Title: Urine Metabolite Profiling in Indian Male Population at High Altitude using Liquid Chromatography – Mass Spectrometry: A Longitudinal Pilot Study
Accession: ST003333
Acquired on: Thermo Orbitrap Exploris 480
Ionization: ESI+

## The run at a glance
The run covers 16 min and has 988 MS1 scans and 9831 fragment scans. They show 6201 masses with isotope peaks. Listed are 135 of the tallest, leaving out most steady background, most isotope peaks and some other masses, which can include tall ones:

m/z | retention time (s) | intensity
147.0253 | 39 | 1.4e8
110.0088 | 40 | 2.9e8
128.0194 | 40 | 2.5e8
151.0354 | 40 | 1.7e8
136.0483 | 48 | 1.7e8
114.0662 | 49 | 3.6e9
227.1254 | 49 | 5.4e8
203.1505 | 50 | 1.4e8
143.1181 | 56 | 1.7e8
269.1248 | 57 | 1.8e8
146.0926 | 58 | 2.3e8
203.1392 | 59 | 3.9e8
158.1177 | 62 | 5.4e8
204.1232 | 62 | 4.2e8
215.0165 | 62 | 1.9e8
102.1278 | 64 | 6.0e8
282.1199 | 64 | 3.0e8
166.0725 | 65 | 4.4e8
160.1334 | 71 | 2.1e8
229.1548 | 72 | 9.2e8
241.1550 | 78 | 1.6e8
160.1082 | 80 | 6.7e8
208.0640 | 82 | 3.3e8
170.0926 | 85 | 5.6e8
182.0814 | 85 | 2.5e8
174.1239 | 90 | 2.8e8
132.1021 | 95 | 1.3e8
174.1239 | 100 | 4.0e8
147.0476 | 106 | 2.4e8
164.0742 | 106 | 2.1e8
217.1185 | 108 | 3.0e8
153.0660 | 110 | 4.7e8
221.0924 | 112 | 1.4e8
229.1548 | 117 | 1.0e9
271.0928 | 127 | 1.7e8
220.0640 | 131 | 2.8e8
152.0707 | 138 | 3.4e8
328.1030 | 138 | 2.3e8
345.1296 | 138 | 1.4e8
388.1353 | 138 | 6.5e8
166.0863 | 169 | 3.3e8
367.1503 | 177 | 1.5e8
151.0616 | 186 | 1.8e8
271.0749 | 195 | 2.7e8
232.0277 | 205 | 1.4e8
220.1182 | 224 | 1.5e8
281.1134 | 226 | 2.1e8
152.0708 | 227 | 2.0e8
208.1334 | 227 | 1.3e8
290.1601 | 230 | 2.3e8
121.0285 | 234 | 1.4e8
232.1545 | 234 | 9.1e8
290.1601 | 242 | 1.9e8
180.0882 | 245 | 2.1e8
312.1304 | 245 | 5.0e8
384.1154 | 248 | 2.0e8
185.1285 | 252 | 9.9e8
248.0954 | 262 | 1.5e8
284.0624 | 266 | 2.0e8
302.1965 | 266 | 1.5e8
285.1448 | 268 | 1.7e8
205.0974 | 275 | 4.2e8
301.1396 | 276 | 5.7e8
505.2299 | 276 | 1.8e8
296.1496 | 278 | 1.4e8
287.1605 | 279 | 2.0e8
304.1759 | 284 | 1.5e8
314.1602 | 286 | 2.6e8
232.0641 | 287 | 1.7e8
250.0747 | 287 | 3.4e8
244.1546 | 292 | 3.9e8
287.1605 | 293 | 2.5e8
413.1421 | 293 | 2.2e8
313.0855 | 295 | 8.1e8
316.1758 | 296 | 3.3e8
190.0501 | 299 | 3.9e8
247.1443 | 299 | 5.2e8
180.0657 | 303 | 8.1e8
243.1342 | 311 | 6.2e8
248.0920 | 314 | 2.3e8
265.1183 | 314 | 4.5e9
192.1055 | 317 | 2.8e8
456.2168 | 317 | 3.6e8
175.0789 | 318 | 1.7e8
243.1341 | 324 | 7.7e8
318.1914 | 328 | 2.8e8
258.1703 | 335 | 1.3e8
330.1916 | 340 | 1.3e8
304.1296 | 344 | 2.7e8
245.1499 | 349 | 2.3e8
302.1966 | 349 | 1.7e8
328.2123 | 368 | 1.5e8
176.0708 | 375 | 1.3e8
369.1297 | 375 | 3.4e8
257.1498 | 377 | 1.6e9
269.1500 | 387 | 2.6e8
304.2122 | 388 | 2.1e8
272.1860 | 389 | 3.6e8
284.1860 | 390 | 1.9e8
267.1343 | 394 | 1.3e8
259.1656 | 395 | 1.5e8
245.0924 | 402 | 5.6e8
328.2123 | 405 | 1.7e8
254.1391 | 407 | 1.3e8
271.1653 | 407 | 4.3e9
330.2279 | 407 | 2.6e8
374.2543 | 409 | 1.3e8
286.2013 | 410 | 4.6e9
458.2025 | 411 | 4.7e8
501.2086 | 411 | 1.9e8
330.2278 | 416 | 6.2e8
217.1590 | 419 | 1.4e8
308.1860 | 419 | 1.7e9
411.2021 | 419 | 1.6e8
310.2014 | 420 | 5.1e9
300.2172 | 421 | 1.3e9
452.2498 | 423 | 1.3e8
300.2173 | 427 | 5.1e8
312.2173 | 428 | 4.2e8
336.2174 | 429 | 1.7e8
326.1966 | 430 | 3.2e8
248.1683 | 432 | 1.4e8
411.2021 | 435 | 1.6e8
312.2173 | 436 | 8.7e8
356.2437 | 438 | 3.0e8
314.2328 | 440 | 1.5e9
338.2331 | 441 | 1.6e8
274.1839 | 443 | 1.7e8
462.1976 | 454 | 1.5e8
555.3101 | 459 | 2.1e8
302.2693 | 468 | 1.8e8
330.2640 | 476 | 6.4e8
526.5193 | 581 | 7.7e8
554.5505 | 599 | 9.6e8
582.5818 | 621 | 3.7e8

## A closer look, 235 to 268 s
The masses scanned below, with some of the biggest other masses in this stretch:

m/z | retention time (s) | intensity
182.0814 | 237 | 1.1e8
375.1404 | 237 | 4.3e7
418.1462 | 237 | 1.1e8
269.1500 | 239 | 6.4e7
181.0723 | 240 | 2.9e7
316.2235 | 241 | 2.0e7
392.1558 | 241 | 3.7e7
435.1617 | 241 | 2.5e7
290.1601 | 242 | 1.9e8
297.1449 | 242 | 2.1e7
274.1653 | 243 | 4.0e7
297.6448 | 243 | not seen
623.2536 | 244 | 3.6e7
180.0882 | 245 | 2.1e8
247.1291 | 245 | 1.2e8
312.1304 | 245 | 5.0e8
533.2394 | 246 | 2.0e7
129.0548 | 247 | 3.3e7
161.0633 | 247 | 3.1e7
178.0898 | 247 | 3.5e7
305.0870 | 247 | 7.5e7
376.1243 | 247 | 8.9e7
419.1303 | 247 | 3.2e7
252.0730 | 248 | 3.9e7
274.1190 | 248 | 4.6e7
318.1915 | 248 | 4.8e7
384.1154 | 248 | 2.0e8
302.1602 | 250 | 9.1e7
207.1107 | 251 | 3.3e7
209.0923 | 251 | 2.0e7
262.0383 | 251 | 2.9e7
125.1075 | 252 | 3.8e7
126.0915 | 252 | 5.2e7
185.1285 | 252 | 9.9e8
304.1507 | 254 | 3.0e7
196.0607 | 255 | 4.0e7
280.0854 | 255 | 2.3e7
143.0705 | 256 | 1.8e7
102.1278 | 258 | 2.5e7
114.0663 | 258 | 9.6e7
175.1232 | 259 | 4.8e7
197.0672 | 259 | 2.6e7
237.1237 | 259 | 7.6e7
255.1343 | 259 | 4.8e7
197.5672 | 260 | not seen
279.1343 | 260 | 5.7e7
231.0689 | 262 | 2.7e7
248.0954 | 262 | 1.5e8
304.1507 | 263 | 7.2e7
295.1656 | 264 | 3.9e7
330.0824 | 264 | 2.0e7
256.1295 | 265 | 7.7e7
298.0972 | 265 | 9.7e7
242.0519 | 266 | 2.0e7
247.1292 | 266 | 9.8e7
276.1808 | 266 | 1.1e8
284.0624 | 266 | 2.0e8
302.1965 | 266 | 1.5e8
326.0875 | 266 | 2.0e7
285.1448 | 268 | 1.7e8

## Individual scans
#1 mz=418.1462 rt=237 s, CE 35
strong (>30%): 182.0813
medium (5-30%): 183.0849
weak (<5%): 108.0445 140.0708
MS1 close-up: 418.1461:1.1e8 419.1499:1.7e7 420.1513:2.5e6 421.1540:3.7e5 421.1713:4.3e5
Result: Tentative composition C16H24N3O10+.
Peak assignments:
m/z 182.0813 C9H12NO3+
m/z 108.0445 C6H6NO+

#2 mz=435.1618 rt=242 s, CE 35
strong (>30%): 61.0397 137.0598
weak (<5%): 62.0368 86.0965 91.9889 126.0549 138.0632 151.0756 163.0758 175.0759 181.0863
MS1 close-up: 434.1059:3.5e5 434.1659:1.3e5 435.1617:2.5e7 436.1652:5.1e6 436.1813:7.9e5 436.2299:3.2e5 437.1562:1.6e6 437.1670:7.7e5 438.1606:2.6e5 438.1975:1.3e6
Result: Ranked ion formulas (unconfirmed): C17H27N2O11+ 0.81. The first would be C17H26N2O11 as [M+H]+. Low-mass fragments fit 137.0598 C8H9O2+.

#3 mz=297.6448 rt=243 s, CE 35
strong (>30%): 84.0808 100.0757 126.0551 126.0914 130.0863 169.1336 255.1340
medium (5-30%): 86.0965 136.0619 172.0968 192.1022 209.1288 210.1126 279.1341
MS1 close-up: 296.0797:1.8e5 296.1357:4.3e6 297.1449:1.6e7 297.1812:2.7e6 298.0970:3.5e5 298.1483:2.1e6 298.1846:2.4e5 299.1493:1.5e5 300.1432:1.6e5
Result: Low-mass fragments fit 86.0965 C5H12N+, 84.0808 C5H10N+. Commonly read as 86.0965 (leucine or isoleucine immonium), 84.0808 (lysine or pipecolate immonium), though other structures fit.

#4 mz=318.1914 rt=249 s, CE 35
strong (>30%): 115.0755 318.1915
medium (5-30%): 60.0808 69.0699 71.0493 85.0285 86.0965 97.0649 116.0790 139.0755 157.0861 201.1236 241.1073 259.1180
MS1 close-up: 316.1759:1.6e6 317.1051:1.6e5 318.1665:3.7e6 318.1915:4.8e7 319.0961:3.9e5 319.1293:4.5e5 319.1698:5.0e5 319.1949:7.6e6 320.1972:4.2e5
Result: Probably CAR 8:1;O2, C15H27NO6, as [M+H]+.
Peak assignments:
m/z 318.1915 C15H28NO6+ precursor
m/z 259.1180 C12H19O6+
m/z 241.1073 C12H17O5+
m/z 157.0861 C8H13O3+
m/z 139.0755 C8H11O2+
m/z 115.0755 C6H11O2+
m/z 97.0649 C6H9O+
m/z 86.0965 C5H12N+
m/z 85.0285 C4H5O2+
m/z 71.0493 C4H7O+
m/z 69.0699 C5H9+
m/z 60.0808 C3H10N+

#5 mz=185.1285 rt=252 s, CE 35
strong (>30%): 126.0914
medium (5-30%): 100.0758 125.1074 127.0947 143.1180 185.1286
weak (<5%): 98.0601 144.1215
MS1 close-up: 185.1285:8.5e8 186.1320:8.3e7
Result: Likely N-[3-(2-oxopyrrolidin-1-yl)propyl]acetamide, CC(=O)NCCCN1CCCC1=O (C9H16N2O2, [M+H]+).
Peak assignments:
m/z 185.1286 C9H17N2O2+ precursor
m/z 143.1180 C7H15N2O+
m/z 126.0914 C7H12NO+ (piece *CCCN1CCCC1=O)
m/z 125.1074 C7H13N2+
m/z 100.0758 C5H10NO+
Structure candidates for C9H16N2O2 [M+H]+, most likely first:
0.77 N-[3-(2-oxopyrrolidin-1-yl)propyl]acetamide, CC(=O)NCCCN1CCCC1=O
0.23 something else

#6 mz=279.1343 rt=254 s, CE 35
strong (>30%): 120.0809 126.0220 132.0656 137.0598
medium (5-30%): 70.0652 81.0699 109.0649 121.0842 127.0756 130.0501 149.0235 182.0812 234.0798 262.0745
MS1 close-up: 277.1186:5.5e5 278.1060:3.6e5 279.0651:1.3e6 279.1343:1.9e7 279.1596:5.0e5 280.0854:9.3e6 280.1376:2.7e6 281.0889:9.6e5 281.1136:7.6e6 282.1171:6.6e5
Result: Tentatively NC(Cc1ccccc1)C(=O)N1CC(O)CC1C(=O)O or a related isomer (C14H18N2O4, [M+H]+).
Peak assignments:
m/z 182.0812 C9H12NO3+
m/z 149.0235 C8H5O3+
m/z 137.0598 C8H9O2+
m/z 132.0656 C5H10NO3+
m/z 130.0501 C5H8NO3+
m/z 127.0756 C7H11O2+
m/z 120.0809 C8H10N+
m/z 109.0649 C7H9O+
m/z 81.0699 C6H9+
m/z 70.0652 C4H8N+

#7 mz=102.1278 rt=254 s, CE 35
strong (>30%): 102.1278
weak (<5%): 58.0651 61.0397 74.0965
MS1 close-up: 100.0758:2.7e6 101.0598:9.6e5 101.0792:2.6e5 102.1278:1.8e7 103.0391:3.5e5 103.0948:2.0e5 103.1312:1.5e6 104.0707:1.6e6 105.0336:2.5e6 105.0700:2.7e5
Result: Ion C6H16N+, likely [M+H]+ of C6H15N; structure open. Class: Organonitrogen compounds.
Peak assignments:
m/z 102.1278 C6H16N+ precursor
m/z 74.0965 C4H12N+
m/z 58.0651 C3H8N+
Structure candidates for C6H15N [M+H]+, most likely first:
0.41 Triethylamine, CCN(CC)CC
0.15 hexylamine, CCCCCCN
0.04 1,3-Dimethylbutylamine, CC(C)CC(C)N
0.40 something else

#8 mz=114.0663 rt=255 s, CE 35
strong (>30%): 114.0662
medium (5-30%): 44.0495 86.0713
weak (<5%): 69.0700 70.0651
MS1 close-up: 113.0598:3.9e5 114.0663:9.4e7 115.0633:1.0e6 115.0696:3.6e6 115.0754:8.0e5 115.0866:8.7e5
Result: Ion C4H8N3O+, likely [M+H]+ of C4H7N3O; structure open.
Peak assignments:
m/z 114.0662 C4H8N3O+ precursor
m/z 86.0713 C3H8N3+
m/z 44.0495 C2H6N+
Structure candidates for C4H7N3O [M+H]+, most likely first:
0.14 Creatinine, Cn1cc(O)nc1N
0.86 something else

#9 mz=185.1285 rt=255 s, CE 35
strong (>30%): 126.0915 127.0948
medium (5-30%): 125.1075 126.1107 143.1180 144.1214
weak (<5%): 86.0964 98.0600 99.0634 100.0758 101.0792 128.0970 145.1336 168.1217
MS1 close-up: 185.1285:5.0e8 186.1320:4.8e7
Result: Ion formula C9H17N2O2+; adduct and structure open. This scan alone may not settle the call. Some main peaks are unassigned, so the spectrum may be mixed.

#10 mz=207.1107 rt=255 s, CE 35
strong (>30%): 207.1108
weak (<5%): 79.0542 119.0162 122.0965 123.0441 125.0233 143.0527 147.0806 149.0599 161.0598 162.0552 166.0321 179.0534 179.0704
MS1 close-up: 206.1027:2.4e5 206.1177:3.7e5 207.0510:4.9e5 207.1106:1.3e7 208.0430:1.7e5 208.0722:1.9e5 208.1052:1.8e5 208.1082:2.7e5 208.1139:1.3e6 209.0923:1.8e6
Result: Appears at about the same time as scan 5, and together they fit one molecule, C9H16N2O2, as [M+H]+ there and [M+Na]+ here. So this ion is probably C9H16N2NaO2+.

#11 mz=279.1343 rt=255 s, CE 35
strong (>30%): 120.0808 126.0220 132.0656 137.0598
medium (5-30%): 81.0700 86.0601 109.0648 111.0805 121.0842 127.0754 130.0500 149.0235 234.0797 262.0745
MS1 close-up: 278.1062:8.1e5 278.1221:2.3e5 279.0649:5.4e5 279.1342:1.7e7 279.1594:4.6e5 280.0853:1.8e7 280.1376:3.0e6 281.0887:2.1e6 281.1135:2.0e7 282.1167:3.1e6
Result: Tentatively NC(Cc1ccccc1)C(=O)N1CC(O)CC1C(=O)O or a related isomer (C14H18N2O4, [M+H]+).
Peak assignments:
m/z 149.0235 C8H5O3+
m/z 137.0598 C8H9O2+
m/z 132.0656 C5H10NO3+
m/z 130.0500 C5H8NO3+
m/z 127.0754 C7H11O2+
m/z 120.0808 C8H10N+
m/z 111.0805 C7H11O+
m/z 109.0648 C7H9O+
m/z 86.0601 C4H8NO+
m/z 81.0700 C6H9+

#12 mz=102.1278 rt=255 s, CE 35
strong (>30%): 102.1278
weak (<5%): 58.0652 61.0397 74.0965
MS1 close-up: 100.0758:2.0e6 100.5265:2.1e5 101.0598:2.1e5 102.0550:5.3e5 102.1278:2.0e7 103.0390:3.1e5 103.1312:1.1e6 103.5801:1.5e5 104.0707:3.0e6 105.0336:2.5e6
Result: Ion C6H16N+, likely [M+H]+ of C6H15N; structure open.
Peak assignments:
m/z 102.1278 C6H16N+ precursor
m/z 74.0965 C4H12N+
m/z 58.0652 C3H8N+
Structure candidates for C6H15N [M+H]+, most likely first:
0.41 Triethylamine, CCN(CC)CC
0.13 hexylamine, CCCCCCN
0.46 something else

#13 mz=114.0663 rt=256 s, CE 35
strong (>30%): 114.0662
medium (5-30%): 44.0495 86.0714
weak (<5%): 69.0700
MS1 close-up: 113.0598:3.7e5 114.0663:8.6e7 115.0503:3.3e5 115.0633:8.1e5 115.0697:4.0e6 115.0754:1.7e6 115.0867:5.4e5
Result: Ion C4H8N3O+, likely [M+H]+ of C4H7N3O; structure open.
Peak assignments:
m/z 114.0662 C4H8N3O+ precursor
m/z 86.0714 C3H8N3+
m/z 44.0495 C2H6N+
Structure candidates for C4H7N3O [M+H]+, most likely first:
0.30 Creatinine, CN1CC(=O)NC1=N
0.70 something else

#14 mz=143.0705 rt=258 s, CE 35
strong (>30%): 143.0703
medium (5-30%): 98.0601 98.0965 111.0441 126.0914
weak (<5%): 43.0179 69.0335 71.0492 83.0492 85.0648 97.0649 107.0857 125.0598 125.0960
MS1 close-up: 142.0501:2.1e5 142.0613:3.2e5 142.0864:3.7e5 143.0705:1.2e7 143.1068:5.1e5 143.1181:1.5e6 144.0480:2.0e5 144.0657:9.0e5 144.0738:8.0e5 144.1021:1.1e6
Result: Ion C7H11O3+, likely [M+H]+ of C7H10O3; structure open.
Peak assignments:
m/z 143.0703 C7H11O3+ precursor
m/z 125.0598 C7H9O2+
m/z 111.0441 C6H7O2+
m/z 97.0649 C6H9O+
m/z 85.0648 C5H9O+
m/z 83.0492 C5H7O+
m/z 71.0492 C4H7O+
m/z 69.0335 C4H5O+
m/z 43.0179 C2H3O+
Structure candidates for C7H10O3 [M+H]+, most likely first:
0.05 4-methoxy-5,5-dimethylfuran-2-one, COC1=CC(=O)OC1(C)C
0.03 2,3-dimethoxycyclopent-2-en-1-one, COC1=C(OC)C(=O)CC1
0.03 COC1=CC(=O)OCC1C (in silico)
0.89 something else

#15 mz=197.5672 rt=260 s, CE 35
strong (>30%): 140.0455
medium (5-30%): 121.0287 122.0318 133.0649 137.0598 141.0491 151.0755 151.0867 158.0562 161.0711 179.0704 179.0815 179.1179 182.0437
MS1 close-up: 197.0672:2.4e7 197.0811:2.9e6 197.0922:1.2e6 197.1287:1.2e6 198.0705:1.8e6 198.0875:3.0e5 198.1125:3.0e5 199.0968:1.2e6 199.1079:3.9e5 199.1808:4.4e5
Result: Not annotated.

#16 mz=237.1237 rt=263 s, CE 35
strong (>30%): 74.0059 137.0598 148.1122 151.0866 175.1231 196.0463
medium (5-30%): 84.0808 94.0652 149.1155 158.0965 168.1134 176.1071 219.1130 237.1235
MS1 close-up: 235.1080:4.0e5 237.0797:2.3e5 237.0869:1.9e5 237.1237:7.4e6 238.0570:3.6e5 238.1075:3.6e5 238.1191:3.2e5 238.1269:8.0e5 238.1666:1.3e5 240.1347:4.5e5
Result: Tentative composition C12H17N2O3+.
Peak assignments:
m/z 237.1235 C12H17N2O3+ precursor
m/z 219.1130 C12H15N2O2+
m/z 176.1071 C11H14NO+
m/z 175.1231 C11H15N2+
m/z 158.0965 C11H12N+
m/z 151.0866 C8H11N2O+
m/z 148.1122 C10H14N+
m/z 137.0598 C8H9O2+
m/z 94.0652 C6H8N+
m/z 84.0808 C5H10N+

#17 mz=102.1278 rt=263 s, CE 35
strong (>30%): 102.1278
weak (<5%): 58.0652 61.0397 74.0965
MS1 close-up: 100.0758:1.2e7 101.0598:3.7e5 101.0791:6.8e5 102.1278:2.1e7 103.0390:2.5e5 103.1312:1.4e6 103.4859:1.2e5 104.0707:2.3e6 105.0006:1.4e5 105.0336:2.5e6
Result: Ion C6H16N+, likely [M+H]+ of C6H15N; structure open. Class: Organonitrogen compounds.
Peak assignments:
m/z 102.1278 C6H16N+ precursor
m/z 74.0965 C4H12N+
m/z 58.0652 C3H8N+
Structure candidates for C6H15N [M+H]+, most likely first:
0.49 Triethylamine, CCN(CC)CC
0.13 hexylamine, CCCCCCN
0.38 something else

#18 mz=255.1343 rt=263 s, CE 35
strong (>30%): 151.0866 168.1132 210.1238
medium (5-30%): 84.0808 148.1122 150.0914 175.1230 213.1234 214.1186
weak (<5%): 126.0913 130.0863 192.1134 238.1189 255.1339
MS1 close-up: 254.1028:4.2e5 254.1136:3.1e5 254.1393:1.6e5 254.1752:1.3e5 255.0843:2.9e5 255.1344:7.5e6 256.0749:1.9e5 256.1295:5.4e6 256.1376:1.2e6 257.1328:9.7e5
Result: Ion formula C12H19N2O4+; adduct and structure open. Another ion of the same compound would help confirm this.

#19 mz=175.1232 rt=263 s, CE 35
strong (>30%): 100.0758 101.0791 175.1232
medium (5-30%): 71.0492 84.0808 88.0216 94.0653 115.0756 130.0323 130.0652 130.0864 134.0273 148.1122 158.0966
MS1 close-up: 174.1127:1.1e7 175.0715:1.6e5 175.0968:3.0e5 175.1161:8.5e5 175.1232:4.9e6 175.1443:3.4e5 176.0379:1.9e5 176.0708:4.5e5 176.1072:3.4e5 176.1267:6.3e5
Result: Comes out with scan 16, whose fragments include this mass, so it may be a piece formed before the scan. Without that clue: Ion formula C11H15N2+; adduct and structure open. Possibly formed in the source. Some main peaks are unassigned, so the spectrum may be mixed.

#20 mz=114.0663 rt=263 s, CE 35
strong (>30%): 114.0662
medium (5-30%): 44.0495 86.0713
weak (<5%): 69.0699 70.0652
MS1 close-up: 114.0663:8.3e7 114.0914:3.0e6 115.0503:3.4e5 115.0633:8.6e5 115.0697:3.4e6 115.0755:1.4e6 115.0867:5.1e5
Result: Likely Creatinine, CN1CC(=O)NC1=N (C4H7N3O, [M+H]+).
Peak assignments:
m/z 114.0662 C4H8N3O+ precursor
m/z 86.0713 C3H8N3+
m/z 44.0495 C2H6N+
Structure candidates for C4H7N3O [M+H]+, most likely first:
0.79 Creatinine, CN1CC(=O)NC1=N
0.21 something else

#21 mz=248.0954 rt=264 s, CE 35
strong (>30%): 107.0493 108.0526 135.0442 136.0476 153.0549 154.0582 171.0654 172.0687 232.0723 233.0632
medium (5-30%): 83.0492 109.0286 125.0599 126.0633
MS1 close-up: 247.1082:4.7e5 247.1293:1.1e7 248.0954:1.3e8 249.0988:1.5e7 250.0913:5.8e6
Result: Tentative composition C10H18NO4S+. Another ion of the same compound would help confirm this. Some main peaks are unassigned, so the spectrum may be mixed.

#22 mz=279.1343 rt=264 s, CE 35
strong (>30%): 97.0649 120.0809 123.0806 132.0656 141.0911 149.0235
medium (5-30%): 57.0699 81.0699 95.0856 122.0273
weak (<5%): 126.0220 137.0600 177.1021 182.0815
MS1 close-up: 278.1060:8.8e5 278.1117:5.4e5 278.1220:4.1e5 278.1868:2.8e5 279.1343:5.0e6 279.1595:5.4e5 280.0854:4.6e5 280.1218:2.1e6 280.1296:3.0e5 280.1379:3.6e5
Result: Tentatively NC(Cc1ccccc1)C(=O)N1CC(O)CC1C(=O)O or a related isomer (C14H18N2O4, [M+H]+). Class: Carboxylic acids and derivatives.
Peak assignments:
m/z 177.1021 C10H13N2O+
m/z 149.0235 C8H5O3+
m/z 141.0911 C8H13O2+
m/z 132.0656 C5H10NO3+
m/z 123.0806 C8H11O+
m/z 120.0809 C8H10N+
m/z 97.0649 C6H9O+
m/z 95.0856 C7H11+
m/z 81.0699 C6H9+
m/z 57.0699 C4H9+

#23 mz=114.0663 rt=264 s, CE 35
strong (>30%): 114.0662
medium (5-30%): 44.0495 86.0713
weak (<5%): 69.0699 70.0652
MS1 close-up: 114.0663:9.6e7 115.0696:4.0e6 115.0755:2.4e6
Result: Likely Creatinine, CN1CC(=O)NC1=N (C4H7N3O, [M+H]+).
Peak assignments:
m/z 114.0662 C4H8N3O+ precursor
m/z 86.0713 C3H8N3+
m/z 44.0495 C2H6N+
Structure candidates for C4H7N3O [M+H]+, most likely first:
0.79 Creatinine, CN1CC(=O)NC1=N
0.21 something else

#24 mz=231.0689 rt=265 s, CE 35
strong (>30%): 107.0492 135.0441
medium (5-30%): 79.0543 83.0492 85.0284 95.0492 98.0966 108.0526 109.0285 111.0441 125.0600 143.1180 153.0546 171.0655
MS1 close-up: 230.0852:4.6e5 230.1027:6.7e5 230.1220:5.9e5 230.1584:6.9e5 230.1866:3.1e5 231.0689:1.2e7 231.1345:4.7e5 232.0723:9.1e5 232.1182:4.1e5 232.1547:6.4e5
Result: Tentative composition C10H15O4S+.
Peak assignments:
m/z 171.0655 C8H11O4+
m/z 153.0546 C8H9O3+
m/z 135.0441 C8H7O2+
m/z 125.0600 C7H9O2+
m/z 111.0441 C6H7O2+
m/z 109.0285 C6H5O2+
m/z 107.0492 C7H7O+
m/z 95.0492 C6H7O+
m/z 85.0284 C4H5O2+
m/z 83.0492 C5H7O+
m/z 79.0543 C6H7+

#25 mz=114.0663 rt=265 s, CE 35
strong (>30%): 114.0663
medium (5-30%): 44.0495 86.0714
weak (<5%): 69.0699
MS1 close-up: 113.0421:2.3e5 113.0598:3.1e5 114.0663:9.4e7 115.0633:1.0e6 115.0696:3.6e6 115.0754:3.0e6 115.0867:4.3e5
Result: Ion C4H8N3O+, likely [M+H]+ of C4H7N3O; structure open.
Peak assignments:
m/z 114.0663 C4H8N3O+ precursor
m/z 86.0714 C3H8N3+
m/z 44.0495 C2H6N+
Structure candidates for C4H7N3O [M+H]+, most likely first:
0.33 Creatinine, CN1CC(=O)NC1=N
0.67 something else

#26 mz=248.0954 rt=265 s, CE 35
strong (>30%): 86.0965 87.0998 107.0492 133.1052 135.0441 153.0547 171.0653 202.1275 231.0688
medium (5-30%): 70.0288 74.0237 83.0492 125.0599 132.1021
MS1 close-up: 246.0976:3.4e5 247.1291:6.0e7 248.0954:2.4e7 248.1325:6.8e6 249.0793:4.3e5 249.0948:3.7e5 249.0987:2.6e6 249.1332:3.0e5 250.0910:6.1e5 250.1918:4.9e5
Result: Tentative composition C10H18NO4S+.
Peak assignments:
m/z 231.0688 C10H15O4S+
m/z 171.0653 C8H11O4+
m/z 153.0547 C8H9O3+
m/z 135.0441 C8H7O2+
m/z 133.1052 C7H17S+
m/z 132.1021 C6H14NO2+
m/z 125.0599 C7H9O2+
m/z 107.0492 C7H7O+
m/z 86.0965 C5H12N+
m/z 83.0492 C5H7O+
m/z 74.0237 C2H4NO2+
m/z 70.0288 C3H4NO+

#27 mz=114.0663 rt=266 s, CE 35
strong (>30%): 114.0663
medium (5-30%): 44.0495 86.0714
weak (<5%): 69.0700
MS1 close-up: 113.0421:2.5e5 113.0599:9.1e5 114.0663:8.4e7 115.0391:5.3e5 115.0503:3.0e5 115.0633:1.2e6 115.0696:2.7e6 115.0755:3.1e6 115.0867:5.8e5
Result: Ion C4H8N3O+, likely [M+H]+ of C4H7N3O; structure open.
Peak assignments:
m/z 114.0663 C4H8N3O+ precursor
m/z 86.0714 C3H8N3+
m/z 44.0495 C2H6N+
Structure candidates for C4H7N3O [M+H]+, most likely first:
0.36 Creatinine, CN1CC(=O)NC1=N
0.64 something else

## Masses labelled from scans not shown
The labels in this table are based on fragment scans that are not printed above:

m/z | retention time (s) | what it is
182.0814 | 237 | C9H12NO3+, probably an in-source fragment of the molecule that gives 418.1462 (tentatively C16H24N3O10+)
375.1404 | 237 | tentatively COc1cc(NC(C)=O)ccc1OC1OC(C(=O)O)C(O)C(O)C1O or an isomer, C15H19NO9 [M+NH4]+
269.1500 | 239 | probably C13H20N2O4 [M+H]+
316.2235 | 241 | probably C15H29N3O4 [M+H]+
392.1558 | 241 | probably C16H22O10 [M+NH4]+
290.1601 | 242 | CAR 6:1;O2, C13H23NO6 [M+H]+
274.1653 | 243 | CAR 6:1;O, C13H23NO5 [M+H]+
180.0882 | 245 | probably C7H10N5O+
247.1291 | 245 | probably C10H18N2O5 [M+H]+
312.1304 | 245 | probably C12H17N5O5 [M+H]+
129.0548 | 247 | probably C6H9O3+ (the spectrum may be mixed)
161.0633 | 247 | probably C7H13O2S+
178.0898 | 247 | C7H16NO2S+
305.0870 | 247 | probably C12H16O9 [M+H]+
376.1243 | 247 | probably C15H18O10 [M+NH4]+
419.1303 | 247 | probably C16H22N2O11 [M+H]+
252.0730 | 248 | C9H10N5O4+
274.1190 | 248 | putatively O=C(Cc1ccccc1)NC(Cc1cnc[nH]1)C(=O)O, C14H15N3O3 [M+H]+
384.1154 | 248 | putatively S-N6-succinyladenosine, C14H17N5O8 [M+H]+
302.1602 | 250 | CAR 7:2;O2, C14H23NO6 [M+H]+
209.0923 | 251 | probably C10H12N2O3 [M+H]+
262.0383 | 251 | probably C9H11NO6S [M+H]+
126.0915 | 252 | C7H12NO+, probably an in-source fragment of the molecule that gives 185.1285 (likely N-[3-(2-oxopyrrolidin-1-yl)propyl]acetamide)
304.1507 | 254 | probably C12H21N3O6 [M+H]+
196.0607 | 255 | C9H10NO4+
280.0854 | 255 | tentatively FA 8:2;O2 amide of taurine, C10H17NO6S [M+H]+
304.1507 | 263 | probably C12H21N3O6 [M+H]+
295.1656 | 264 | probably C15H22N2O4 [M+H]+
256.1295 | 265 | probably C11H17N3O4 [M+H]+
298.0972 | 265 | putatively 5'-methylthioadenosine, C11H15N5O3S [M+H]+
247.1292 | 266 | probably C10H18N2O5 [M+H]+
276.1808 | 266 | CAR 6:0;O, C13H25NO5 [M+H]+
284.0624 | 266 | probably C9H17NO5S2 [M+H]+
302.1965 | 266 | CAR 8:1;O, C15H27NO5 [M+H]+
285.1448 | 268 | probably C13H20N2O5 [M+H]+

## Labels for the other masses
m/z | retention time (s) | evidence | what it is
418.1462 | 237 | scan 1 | tentatively C16H24N3O10+
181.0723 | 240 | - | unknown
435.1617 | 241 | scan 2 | unknown
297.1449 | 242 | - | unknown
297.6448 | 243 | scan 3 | unknown
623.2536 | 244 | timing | probably [2M+H]+ of the molecule that gives 312.1304 (C12H17N5O5)
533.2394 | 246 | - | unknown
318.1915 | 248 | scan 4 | likely CAR 8:1;O2, C15H27NO6 [M+H]+
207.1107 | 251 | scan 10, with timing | probably [M+Na]+ of the molecule that gives 185.1285 (likely N-[3-(2-oxopyrrolidin-1-yl)propyl]acetamide)
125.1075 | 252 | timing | probably an in-source fragment of the molecule that gives 185.1285 (likely N-[3-(2-oxopyrrolidin-1-yl)propyl]acetamide)
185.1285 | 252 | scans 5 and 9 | likely N-[3-(2-oxopyrrolidin-1-yl)propyl]acetamide, C9H16N2O2 [M+H]+
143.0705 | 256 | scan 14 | probably C7H10O3 [M+H]+
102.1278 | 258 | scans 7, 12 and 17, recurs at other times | probably C6H15N [M+H]+ (perhaps background, or a peak's tail)
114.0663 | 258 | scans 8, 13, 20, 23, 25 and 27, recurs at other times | likely Creatinine, C4H7N3O [M+H]+ (perhaps background, or a peak's tail)
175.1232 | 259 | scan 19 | probably C11H15N2+ (the spectrum may be mixed)
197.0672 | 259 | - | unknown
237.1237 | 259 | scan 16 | tentatively C12H17N2O3+
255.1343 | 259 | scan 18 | probably C12H19N2O4+
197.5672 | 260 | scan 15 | unknown
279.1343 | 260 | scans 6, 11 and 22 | tentatively NC(Cc1ccccc1)C(=O)N1CC(O)CC1C(=O)O or an isomer, C14H18N2O4 [M+H]+
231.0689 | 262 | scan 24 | tentatively C10H15O4S+
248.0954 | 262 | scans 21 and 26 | tentatively C10H18NO4S+ (the spectrum may be mixed)
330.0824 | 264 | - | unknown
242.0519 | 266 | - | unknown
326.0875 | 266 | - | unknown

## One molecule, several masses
- At 245 s, 2 masses probably come from one molecule, C12H17N5O5: 312.1304 [M+H]+ and 623.2536 [2M+H]+.
- At 252 s, 4 masses probably come from one molecule, likely N-[3-(2-oxopyrrolidin-1-yl)propyl]acetamide (C9H16N2O2): 185.1285 [M+H]+, 207.1107 [M+Na]+, 125.1075 fragment and 126.0915 fragment.